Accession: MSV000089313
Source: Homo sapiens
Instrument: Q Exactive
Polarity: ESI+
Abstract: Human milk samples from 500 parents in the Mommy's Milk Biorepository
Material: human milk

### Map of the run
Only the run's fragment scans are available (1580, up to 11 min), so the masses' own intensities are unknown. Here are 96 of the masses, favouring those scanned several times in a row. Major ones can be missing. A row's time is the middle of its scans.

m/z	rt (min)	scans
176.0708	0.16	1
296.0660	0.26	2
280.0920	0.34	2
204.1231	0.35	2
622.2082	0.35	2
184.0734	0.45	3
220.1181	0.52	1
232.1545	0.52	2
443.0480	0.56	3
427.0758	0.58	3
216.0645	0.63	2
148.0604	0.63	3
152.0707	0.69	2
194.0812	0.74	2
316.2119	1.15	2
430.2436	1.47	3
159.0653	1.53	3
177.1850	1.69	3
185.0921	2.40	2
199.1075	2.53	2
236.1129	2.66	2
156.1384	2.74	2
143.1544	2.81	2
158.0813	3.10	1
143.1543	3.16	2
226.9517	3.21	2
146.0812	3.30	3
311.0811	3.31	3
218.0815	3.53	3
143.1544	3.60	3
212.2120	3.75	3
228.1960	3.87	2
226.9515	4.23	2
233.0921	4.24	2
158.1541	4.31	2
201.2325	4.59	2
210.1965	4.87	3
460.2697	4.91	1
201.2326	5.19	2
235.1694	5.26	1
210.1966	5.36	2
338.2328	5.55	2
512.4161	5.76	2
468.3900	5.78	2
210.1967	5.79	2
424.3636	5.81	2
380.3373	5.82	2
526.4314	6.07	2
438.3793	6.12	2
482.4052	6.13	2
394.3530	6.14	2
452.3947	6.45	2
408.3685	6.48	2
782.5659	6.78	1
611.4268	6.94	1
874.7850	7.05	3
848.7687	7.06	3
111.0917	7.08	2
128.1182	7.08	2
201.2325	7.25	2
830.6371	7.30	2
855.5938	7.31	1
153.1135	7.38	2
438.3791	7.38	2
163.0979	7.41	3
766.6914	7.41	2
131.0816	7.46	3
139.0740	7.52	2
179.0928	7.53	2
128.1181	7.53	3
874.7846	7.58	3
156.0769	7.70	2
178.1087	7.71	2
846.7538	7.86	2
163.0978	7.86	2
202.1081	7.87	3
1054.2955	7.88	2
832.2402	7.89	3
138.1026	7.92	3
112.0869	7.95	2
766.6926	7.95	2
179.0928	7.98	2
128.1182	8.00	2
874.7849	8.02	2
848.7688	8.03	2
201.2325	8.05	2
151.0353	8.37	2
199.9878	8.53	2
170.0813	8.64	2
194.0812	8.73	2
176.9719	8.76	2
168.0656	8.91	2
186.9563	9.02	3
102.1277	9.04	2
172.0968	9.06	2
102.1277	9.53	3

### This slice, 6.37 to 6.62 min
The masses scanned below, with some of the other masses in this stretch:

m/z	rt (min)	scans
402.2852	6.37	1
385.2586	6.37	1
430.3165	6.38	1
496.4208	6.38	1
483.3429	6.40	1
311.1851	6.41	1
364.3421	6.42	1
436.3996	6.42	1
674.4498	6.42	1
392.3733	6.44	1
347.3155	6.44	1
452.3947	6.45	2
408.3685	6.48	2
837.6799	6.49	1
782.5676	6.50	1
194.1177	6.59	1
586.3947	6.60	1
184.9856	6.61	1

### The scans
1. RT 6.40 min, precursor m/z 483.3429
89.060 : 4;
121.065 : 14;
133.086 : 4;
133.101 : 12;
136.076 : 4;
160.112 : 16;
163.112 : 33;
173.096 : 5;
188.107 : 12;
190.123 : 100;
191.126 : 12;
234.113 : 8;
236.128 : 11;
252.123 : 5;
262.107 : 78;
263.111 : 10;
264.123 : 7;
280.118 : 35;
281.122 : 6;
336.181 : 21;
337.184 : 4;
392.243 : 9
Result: Fragments with one fitting formula: 163.112 C11H15O+, 160.112 C11H14N+, 133.101 C10H13+, 121.065 C8H9O+. Candidate ion formulas, none certain: C26H47N2O6+ 0.23. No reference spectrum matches.

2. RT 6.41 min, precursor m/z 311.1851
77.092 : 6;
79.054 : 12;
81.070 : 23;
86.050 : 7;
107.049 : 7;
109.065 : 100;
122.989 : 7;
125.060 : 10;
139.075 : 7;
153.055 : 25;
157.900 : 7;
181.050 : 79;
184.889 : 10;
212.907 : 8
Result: C17H27O5+; most likely C17H26O5 as [M+H]+. No structure assigned.
Structure candidates for C17H26O5 [M+H]+, most likely first:
- CC(C)COC(=O)C1=C(C(=O)OCC(C)C)C2(C)CCC1O2: 0.11
- dibutyl 3-oxatricyclo[3.2.1.02,4]octane-6,7-dicarboxylate, CCCCOC(=O)C1C2CC(C3OC23)C1C(=O)OCCCC: 0.05
- not listed: 0.84
Peak formulas, by exact mass:
- m/z 79.054 C6H7+
- m/z 81.070 C6H9+
- m/z 107.049 C7H7O+
- m/z 109.065 C7H9O+
- m/z 125.060 C7H9O2+
- m/z 139.075 C8H11O2+
- m/z 153.055 C8H9O3+
- m/z 181.050 C9H9O4+

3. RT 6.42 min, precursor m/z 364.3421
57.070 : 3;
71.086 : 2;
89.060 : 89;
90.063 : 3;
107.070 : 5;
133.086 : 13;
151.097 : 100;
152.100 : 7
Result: Tentatively 2-[2-(2-tetradecoxyethoxy)ethoxy]ethanol, CCCCCCCCCCCCCCOCCOCCOCCO or a related isomer (C20H42O4, [M+NH4]+).
Peak formulas, by exact mass:
- m/z 107.070 C4H11O3+
- m/z 151.097 C6H15O4+

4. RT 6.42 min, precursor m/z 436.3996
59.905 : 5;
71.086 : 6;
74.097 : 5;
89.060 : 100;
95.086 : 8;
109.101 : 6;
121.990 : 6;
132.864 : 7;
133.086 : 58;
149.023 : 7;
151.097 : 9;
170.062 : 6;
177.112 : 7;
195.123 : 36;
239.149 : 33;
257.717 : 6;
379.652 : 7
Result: Tentatively 2-[2-[2-(2-hexadecoxyethoxy)ethoxy]ethoxy]ethanol, CCCCCCCCCCCCCCCCOCCOCCOCCOCCO or a related isomer (C24H50O5, [M+NH4]+).
Peak formulas, by exact mass:
- m/z 71.086 C5H11+
- m/z 95.086 C7H11+
- m/z 109.101 C8H13+
- m/z 151.097 C6H15O4+
- m/z 195.123 C8H19O5+

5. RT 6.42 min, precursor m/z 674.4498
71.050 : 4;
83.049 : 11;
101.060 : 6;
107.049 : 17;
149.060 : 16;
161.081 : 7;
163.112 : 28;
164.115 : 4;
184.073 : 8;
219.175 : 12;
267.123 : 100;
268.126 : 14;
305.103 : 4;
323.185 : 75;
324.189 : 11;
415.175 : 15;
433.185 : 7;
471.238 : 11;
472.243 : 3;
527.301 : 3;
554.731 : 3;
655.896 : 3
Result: Fragments with one fitting formula: 163.112 C11H15O+, 161.081 C7H13O4+, 107.049 C7H7O+, 101.060 C5H9O2+, 83.049 C5H7O+. No confident formula. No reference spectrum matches.

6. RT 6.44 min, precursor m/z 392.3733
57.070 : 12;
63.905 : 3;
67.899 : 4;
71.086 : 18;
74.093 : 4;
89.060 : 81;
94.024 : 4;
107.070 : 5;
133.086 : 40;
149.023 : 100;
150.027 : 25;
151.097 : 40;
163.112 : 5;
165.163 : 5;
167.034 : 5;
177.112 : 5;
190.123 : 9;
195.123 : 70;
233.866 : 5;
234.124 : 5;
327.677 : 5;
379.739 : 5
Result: Tentative composition C22H50NO4+.

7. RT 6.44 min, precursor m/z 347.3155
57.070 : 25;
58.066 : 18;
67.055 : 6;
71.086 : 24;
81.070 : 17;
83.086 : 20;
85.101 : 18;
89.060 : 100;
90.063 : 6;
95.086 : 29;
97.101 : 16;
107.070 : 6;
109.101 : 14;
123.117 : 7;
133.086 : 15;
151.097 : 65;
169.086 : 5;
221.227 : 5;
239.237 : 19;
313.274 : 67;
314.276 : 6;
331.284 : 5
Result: Tentatively 2-[2-(2-tetradecoxyethoxy)ethoxy]ethanol, CCCCCCCCCCCCCCOCCOCCOCCO or a related isomer (C20H42O4, [M+H]+).
Peak formulas, by exact mass:
- m/z 57.070 C4H9+
- m/z 67.055 C5H7+
- m/z 71.086 C5H11+
- m/z 81.070 C6H9+
- m/z 83.086 C6H11+
- m/z 85.101 C6H13+
- m/z 95.086 C7H11+
- m/z 97.101 C7H13+
- m/z 107.070 C4H11O3+
- m/z 109.101 C8H13+
- m/z 123.117 C9H15+
- m/z 151.097 C6H15O4+
- m/z 313.274 C19H37O3+
- m/z 331.284 C19H39O4+ loss of CH4

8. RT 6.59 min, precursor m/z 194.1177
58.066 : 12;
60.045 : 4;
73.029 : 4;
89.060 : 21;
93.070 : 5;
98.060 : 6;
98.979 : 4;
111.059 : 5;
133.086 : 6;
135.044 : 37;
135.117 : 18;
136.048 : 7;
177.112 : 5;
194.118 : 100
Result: Tentative composition C11H16NO2+.
Peak formulas, by exact mass:
- m/z 58.066 C3H8N+
- m/z 60.045 C2H6NO+
- m/z 73.029 C3H5O2+
- m/z 93.070 C7H9+
- m/z 98.060 C5H8NO+ loss of C6H8O
- m/z 135.044 C8H7O2+ loss of C3H9N
- m/z 135.117 C10H15+ loss of CHNO2
- m/z 194.118 C11H16NO2+ precursor

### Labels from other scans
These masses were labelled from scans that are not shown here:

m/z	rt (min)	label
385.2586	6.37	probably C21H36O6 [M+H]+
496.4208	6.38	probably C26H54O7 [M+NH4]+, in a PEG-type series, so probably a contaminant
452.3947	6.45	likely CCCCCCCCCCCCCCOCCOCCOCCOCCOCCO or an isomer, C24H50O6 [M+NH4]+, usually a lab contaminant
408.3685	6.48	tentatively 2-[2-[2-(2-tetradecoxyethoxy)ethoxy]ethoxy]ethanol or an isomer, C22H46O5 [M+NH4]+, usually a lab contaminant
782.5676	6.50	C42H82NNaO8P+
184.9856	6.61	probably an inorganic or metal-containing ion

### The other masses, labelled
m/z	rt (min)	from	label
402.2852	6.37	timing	probably [M+NH4]+ of the molecule that gives 385.2586 (C21H36O6)
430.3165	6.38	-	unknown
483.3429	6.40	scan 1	unknown
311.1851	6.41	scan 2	probably C17H26O5 [M+H]+
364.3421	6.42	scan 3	tentatively 2-[2-(2-tetradecoxyethoxy)ethoxy]ethanol or an isomer, C20H42O4 [M+NH4]+, usually a lab contaminant
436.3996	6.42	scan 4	tentatively 2-[2-[2-(2-hexadecoxyethoxy)ethoxy]ethoxy]ethanol or an isomer, C24H50O5 [M+NH4]+, usually a lab contaminant
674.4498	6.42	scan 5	unknown
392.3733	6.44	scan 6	tentatively C22H50NO4+
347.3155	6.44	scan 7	tentatively 2-[2-(2-tetradecoxyethoxy)ethoxy]ethanol or an isomer, C20H42O4 [M+H]+, usually a lab contaminant
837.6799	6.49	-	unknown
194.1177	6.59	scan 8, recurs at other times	tentatively C11H16NO2+ (perhaps background, or a peak's tail)
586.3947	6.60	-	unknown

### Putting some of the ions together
- At 6.37 min, 2 masses probably come from one molecule, C21H36O6: 385.2586 [M+H]+ and 402.2852 [M+NH4]+.